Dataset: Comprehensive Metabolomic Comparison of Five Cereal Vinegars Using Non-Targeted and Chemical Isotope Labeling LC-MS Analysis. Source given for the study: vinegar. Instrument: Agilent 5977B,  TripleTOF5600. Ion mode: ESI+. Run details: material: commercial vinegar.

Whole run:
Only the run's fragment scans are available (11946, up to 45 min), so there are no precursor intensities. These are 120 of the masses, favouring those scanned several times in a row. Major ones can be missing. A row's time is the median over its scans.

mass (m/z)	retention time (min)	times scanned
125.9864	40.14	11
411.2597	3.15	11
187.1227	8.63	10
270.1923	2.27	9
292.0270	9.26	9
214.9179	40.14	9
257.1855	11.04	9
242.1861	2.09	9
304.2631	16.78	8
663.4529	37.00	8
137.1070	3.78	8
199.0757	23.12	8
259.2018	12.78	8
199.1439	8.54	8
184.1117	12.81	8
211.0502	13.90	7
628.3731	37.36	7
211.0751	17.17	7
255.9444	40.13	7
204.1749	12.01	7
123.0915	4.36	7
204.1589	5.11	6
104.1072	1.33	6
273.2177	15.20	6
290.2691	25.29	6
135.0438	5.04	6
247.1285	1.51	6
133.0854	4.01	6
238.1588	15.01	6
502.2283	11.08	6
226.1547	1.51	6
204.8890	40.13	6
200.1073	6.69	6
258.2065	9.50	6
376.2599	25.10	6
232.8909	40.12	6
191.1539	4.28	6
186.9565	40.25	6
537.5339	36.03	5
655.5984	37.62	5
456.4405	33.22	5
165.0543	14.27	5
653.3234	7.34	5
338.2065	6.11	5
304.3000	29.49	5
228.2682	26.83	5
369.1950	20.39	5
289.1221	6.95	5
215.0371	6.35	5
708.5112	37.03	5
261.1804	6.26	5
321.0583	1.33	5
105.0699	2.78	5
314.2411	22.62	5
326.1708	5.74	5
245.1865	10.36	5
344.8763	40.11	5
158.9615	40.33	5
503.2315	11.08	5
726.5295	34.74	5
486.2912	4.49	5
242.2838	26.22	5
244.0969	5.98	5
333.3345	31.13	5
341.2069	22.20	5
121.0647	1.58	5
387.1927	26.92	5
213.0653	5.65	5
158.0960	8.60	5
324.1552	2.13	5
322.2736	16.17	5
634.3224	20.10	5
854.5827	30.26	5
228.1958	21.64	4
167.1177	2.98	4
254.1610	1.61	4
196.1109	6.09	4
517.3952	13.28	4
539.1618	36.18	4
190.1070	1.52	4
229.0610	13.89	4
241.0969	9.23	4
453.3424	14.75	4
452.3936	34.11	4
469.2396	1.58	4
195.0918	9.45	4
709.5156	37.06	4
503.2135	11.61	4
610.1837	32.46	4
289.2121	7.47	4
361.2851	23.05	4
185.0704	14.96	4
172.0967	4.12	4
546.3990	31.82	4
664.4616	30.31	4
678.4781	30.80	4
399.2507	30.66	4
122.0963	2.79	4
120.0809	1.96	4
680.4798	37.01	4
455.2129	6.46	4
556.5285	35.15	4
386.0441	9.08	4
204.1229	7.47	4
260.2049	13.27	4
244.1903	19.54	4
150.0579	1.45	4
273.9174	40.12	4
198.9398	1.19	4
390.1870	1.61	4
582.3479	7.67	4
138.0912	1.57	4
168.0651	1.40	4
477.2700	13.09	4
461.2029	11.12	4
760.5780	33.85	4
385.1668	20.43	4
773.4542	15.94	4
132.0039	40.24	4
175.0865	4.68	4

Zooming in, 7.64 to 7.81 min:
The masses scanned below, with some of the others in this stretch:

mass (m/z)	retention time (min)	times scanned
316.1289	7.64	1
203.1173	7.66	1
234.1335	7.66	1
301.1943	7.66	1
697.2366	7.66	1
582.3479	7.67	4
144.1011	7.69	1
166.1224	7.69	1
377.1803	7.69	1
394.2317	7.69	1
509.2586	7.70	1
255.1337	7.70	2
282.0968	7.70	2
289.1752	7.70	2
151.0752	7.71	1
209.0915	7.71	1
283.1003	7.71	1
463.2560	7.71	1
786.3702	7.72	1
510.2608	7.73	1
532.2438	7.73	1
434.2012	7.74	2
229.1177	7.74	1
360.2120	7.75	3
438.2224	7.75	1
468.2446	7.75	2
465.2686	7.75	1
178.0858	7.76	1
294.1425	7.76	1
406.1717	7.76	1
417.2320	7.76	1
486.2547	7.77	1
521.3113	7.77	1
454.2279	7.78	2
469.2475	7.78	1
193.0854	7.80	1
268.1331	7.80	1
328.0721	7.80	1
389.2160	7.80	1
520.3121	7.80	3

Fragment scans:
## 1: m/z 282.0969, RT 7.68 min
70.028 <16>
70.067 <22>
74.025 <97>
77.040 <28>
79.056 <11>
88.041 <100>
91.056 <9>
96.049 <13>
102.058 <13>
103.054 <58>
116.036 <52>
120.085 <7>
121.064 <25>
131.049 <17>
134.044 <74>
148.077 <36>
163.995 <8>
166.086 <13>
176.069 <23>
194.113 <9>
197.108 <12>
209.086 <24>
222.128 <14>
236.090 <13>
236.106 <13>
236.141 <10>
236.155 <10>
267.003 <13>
Ion C13H16NO6+, likely [M+H]+ of C13H15NO6; structure open. This scan alone may not settle the call.
Chance of each structure for C13H15NO6 [M+H]+:
- 14% 2-[[2-(4-methoxyphenyl)acetyl]amino]butanedioic acid, COc1ccc(CC(=O)NC(CC(=O)O)C(=O)O)cc1
- 3% 2-[3-(2-hydroxyphenyl)propanoylamino]butanedioic acid, O=C(O)CC(NC(=O)CCc1ccccc1O)C(=O)O
- 83% none of these
Fragment ions:
- m/z 166.086 C9H12NO2+
- m/z 148.077 C9H10NO+
- m/z 134.044 C4H8NO4+
- m/z 131.049 C9H7O+
- m/z 103.054 C8H7+
- m/z 77.040 C6H5+
- m/z 74.025 C2H4NO2+

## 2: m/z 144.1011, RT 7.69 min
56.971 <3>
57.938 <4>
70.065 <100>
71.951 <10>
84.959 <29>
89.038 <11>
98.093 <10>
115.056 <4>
Low-mass fragments fit 70.065 C4H8N+. Often a marker: 70.065 (proline immonium); isomers are possible. Tentative formulas, best first: C7H14NO2+ 0.39. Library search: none.

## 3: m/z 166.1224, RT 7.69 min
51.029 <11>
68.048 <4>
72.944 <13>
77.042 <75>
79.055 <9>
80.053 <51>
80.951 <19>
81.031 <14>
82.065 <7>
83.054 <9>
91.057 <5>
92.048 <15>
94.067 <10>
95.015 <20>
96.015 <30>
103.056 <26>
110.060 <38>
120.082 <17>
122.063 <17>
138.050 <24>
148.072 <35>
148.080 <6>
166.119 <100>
Losses from the precursor: C2H6O to 120.082, C4H8 to 110.060. Low-mass fragments fit 120.082 C8H10N+, 79.055 C6H7+. Often a marker: 120.082 (phenylalanine immonium); isomers are possible. Formula: undetermined. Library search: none.

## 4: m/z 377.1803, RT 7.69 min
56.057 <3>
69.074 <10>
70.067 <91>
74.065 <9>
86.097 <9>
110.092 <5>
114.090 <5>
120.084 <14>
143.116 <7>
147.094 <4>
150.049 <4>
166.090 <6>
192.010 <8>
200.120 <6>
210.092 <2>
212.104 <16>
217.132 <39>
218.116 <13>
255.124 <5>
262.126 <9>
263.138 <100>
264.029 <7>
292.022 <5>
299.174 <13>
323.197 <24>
Ion formula probably C18H25N4O5+. This scan alone may not settle the call.
Chance of each structure for C18H24N4O5 [M+H]+:
- 8% NCC(=O)NCC(=O)N1CCCC1C(=O)NC(Cc1ccccc1)C(=O)O (in silico)
- 5% Asn-Pro-Phe, NC(=O)CC(N)C(=O)N1CCCC1C(=O)NC(Cc1ccccc1)C(=O)O
- 87% none of these
Fragment ions:
- m/z 263.138 C14H19N2O3+
- m/z 212.104 C9H14N3O3+
- m/z 86.097 C5H12N+

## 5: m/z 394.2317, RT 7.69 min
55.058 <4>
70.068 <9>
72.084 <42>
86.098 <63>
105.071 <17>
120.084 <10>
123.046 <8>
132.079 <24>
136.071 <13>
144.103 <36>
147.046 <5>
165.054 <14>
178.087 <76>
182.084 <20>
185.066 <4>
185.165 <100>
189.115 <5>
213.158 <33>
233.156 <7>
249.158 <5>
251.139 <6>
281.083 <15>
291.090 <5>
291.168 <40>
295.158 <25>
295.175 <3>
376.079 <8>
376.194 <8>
Ion C20H32N3O5+, likely [M+H]+ of C20H31N3O5; structure open.
Fragment ions:
- m/z 295.158 C19H21NO2+•
- m/z 251.139 C13H19N2O3+
- m/z 233.156 C15H21O2+
- m/z 185.165 C10H21N2O+
- m/z 182.084 C12H10N2+•
- m/z 178.087 C10H12NO2+
- m/z 165.054 C9H9O3+
- m/z 144.103 C7H14NO2+
- m/z 105.071 C8H9+

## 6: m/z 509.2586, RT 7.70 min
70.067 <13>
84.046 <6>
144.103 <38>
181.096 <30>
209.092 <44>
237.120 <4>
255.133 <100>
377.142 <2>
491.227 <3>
[2M+H]+ of C12H18N2O4; a weak lead is CCOC(=O)C1CCCN1C(=O)C1CCC(=O)N1 or something close to it. Another ion of the same compound would help confirm this.
Fragment ions:
- m/z 255.133 C12H19N2O4+
- m/z 237.120 C7H17N4O5+
- m/z 209.092 C10H13N2O3+
- m/z 181.096 C9H13N2O2+
- m/z 144.103 C7H14NO2+

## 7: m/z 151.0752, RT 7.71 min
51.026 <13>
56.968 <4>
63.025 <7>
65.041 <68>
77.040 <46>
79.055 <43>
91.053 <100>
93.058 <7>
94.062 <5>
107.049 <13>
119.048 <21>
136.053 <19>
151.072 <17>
Composition C9H11O2+; not identified further.
Fragment ions:
- m/z 136.053 C8H8O2+•
- m/z 107.049 C7H7O+ (C2H4O lost)
- m/z 91.053 C7H7+ (C2H4O2 lost)
- m/z 79.055 C6H7+ (C3H4O2 lost)

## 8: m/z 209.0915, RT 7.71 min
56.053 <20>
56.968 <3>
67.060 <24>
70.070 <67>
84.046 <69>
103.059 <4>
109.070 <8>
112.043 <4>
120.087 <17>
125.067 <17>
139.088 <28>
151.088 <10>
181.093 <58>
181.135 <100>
Ion formula probably C10H13N2O3+. Some main peaks are unassigned, so the spectrum may be mixed.

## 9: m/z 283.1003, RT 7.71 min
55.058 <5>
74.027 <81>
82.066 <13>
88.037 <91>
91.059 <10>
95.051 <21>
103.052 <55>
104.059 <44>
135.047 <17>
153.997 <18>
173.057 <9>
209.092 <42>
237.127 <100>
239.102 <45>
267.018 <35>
Ion formula probably C13H16NO6+. What was isolated is the M+1 isotope of that ion.

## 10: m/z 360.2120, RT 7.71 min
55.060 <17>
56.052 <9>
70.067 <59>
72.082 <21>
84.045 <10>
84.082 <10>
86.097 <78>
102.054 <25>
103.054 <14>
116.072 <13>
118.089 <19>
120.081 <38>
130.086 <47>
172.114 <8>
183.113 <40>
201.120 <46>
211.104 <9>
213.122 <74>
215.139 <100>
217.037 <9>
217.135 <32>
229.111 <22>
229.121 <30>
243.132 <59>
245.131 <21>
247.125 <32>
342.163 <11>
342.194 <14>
Ion C16H30N3O6+, likely [M+H]+ of C16H29N3O6; structure open. This scan alone may not settle the call.
Fragment ions:
- m/z 245.131 C14H17N2O2+
- m/z 229.121 C13H15N3O+•
- m/z 229.111 C14H15NO2+•
- m/z 217.135 C13H17N2O+
- m/z 215.139 C10H19N2O3+
- m/z 213.122 C10H17N2O3+
- m/z 183.113 C9H15N2O2+
- m/z 130.086 C6H12NO2+
- m/z 120.081 C8H10N+
- m/z 116.072 C5H10NO2+
- m/z 103.054 C8H7+
- m/z 102.054 C4H8NO2+
- m/z 86.097 C5H12N+
- m/z 84.045 C4H6NO+

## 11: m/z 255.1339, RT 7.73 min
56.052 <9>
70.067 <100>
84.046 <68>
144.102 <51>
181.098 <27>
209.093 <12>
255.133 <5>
Composition C12H19N2O4+; not identified further. Likely class: Carboxylic acids and derivatives.
Fragment ions:
- m/z 255.133 C12H19N2O4+ (precursor)
- m/z 209.093 C10H13N2O3+ (C2H6O lost)
- m/z 181.098 C9H13N2O2+ (C3H6O2 lost)
- m/z 144.102 C7H14NO2+
- m/z 84.046 C4H6NO+

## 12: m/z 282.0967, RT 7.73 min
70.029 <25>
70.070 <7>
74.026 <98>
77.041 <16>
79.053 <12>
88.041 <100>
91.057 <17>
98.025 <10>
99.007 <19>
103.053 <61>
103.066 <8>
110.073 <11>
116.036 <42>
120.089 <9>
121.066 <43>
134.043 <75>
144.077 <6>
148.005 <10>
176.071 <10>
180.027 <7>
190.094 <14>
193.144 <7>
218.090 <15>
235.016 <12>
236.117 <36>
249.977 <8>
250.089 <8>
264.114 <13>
Ion C13H16NO6+, likely [M+H]+ of C13H15NO6; structure open. Some main peaks are unassigned, so the spectrum may be mixed.

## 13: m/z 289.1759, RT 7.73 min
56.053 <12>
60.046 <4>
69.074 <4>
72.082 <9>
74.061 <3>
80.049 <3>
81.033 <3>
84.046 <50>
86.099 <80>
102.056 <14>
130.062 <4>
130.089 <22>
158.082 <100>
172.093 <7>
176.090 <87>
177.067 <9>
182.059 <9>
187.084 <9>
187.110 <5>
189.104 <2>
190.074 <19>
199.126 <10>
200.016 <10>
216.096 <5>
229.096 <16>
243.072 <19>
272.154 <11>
Low-mass fragments fit 102.056 C4H8NO2+, 84.046 C4H6NO+, 72.082 C4H10N+. Often a marker: 84.046 (glutamate or glutamine fragment); isomers are possible. Formula: undetermined. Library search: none.

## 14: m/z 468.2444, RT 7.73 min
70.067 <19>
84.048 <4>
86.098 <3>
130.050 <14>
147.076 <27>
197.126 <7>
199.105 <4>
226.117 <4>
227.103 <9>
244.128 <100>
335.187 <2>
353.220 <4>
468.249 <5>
Ion C21H34N5O7+, likely [M+H]+ of C21H33N5O7; structure open.
Chance of each structure for C21H33N5O7 [M+H]+:
- 13% CCC(C)C(NC(=O)C1CCC(=O)N1)C(=O)N1CCCC1C(=O)NC(CCC(N)=O)C(=O)O (in silico)
- 5% CC(C)CC(NC(=O)C1CCC(=O)N1)C(=O)N1CCCC1C(=O)NC(CCC(N)=O)C(=O)O (in silico)
- 82% none of these
Fragment ions:
- m/z 468.249 C21H34N5O7+ (precursor)
- m/z 244.128 C10H18N3O4+
- m/z 227.103 C10H15N2O4+
- m/z 199.105 C4H15N4O5+
- m/z 197.126 C5H17N4O4+
- m/z 130.050 C5H8NO3+

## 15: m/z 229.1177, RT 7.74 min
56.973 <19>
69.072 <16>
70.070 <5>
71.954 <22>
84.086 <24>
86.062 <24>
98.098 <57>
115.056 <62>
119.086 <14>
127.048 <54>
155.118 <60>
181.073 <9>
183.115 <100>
Ion formula probably C10H17N2O4+. The call may need more than this one scan. Some main peaks are unassigned, so the spectrum may be mixed.

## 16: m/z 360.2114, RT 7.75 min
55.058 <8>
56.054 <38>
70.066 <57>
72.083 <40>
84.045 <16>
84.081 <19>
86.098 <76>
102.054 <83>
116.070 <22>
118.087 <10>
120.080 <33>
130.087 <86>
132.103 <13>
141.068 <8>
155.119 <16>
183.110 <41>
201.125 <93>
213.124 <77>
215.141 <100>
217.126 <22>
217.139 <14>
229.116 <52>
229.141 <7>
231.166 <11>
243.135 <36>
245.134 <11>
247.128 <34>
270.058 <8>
Ion formula probably C16H30N3O6+.
Chance of each structure for C16H29N3O6 [M+H]+:
- 13% Leu-Glu-Val, CC(C)CC(N)C(=O)NC(CCC(=O)O)C(=O)NC(C(=O)O)C(C)C
- 7% Ile-Glu-Val, CCC(C)C(N)C(=O)NC(CCC(=O)O)C(=O)NC(C(=O)O)C(C)C
- 5% Glu-Val-Leu, CC(C)CC(NC(=O)C(NC(=O)C(N)CCC(=O)O)C(C)C)C(=O)O
- 5% Val-Glu-Ile, CCC(C)C(NC(=O)C(CCC(=O)O)NC(=O)C(N)C(C)C)C(=O)O
- 70% none of these
Fragment ions:
- m/z 247.128 C10H19N2O5+
- m/z 243.135 C11H19N2O4+
- m/z 215.141 C10H19N2O3+
- m/z 213.124 C10H17N2O3+
- m/z 155.119 C8H15N2O+
- m/z 130.087 C6H12NO2+
- m/z 118.087 C5H12NO2+
- m/z 116.070 C5H10NO2+
- m/z 102.054 C4H8NO2+
- m/z 86.098 C5H12N+
- m/z 84.081 C5H10N+
- m/z 84.045 C4H6NO+
- m/z 70.066 C4H8N+

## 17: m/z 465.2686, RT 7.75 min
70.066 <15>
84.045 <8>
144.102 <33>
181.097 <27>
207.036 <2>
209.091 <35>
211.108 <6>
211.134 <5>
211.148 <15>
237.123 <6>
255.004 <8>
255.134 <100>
Low-mass fragments fit 84.045 C4H6NO+, 70.066 C4H8N+. Formula: undetermined. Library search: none.

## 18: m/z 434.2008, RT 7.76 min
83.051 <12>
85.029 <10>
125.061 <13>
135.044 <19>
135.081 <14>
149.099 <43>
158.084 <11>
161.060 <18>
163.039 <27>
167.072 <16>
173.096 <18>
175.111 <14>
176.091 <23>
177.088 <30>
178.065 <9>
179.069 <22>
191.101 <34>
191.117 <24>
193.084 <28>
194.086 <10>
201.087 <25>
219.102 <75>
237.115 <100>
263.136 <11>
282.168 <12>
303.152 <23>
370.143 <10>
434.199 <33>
Ion formula probably C19H32NO10+.
Fragment ions:
- m/z 434.199 C19H32NO10+ (precursor)
- m/z 237.115 C16H15NO+•
- m/z 219.102 C13H15O3+
- m/z 178.065 C13H8N+
- m/z 176.091 C7H14NO4+
- m/z 175.111 C12H15O+
- m/z 173.096 C12H13O+
- m/z 163.039 C9H7O3+
- m/z 161.060 C10H9O2+
- m/z 135.081 C9H11O+
- m/z 135.044 C8H7O2+
- m/z 85.029 C4H5O2+

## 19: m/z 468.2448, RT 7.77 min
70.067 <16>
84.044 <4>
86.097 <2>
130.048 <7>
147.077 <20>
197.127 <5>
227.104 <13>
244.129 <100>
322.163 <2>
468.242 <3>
Composition C21H34N5O7+; not identified further. Likely class: Polypeptides.
Fragment ions:
- m/z 468.242 C21H34N5O7+ (precursor)
- m/z 244.129 C10H18N3O4+
- m/z 227.104 C10H15N2O4+
- m/z 147.077 C5H11N2O3+
- m/z 84.044 C4H6NO+

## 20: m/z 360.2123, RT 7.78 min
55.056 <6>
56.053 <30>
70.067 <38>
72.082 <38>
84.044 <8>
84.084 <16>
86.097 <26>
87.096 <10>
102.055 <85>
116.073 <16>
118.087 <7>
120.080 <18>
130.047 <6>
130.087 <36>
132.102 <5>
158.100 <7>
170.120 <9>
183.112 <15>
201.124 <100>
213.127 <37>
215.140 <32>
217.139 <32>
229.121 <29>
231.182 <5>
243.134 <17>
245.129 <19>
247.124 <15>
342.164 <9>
Ion formula probably C16H30N3O6+. This scan alone may not settle the call.
Fragment ions:
- m/z 245.129 C14H17N2O2+
- m/z 243.134 C11H19N2O4+
- m/z 229.121 C13H15N3O+•
- m/z 215.140 C10H19N2O3+
- m/z 213.127 C15H17O+
- m/z 201.124 C9H17N2O3+
- m/z 132.102 C6H14NO2+
- m/z 130.087 C6H12NO2+
- m/z 118.087 C5H12NO2+
- m/z 102.055 C4H8NO2+
- m/z 86.097 C5H12N+
- m/z 84.044 C4H6NO+

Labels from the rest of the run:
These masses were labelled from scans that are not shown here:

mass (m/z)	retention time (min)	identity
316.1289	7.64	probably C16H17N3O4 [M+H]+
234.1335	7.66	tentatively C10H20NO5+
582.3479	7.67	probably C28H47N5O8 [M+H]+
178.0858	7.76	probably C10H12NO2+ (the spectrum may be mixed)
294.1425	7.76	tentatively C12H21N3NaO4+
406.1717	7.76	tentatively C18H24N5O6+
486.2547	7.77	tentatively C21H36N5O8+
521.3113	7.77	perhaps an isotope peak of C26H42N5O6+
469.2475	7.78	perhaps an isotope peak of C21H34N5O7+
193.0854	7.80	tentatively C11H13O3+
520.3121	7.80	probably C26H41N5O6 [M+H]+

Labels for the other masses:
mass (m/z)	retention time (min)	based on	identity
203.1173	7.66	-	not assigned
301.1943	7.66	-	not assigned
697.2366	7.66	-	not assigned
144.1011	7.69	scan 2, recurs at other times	not assigned (perhaps background, or a peak's tail)
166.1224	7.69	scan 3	not assigned
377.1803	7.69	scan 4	tentatively C18H25N4O5+
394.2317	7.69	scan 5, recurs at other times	probably C20H31N3O5 [M+H]+ (perhaps background, or a peak's tail)
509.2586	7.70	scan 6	tentatively CCOC(=O)C1CCCN1C(=O)C1CCC(=O)N1 or an isomer, C12H18N2O4 [2M+H]+
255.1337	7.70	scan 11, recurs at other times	C12H19N2O4+ (perhaps background, or a peak's tail)
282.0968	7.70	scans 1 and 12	probably C13H15NO6 [M+H]+
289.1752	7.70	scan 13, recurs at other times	not assigned (perhaps background, or a peak's tail)
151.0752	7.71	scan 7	C9H11O2+
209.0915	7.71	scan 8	tentatively C10H13N2O3+ (the spectrum may be mixed)
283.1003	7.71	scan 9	perhaps an isotope peak of C13H16NO6+
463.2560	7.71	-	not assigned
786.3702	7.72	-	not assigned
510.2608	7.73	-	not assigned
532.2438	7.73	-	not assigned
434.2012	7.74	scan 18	tentatively C19H32NO10+
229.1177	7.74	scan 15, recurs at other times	tentatively C10H17N2O4+ (the spectrum may be mixed) (perhaps background, or a peak's tail)
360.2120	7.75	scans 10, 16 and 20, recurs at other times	probably C16H29N3O6 [M+H]+ (perhaps background, or a peak's tail)
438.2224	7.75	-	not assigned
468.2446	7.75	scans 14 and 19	probably C21H33N5O7 [M+H]+
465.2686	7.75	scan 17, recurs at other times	not assigned (perhaps background, or a peak's tail)
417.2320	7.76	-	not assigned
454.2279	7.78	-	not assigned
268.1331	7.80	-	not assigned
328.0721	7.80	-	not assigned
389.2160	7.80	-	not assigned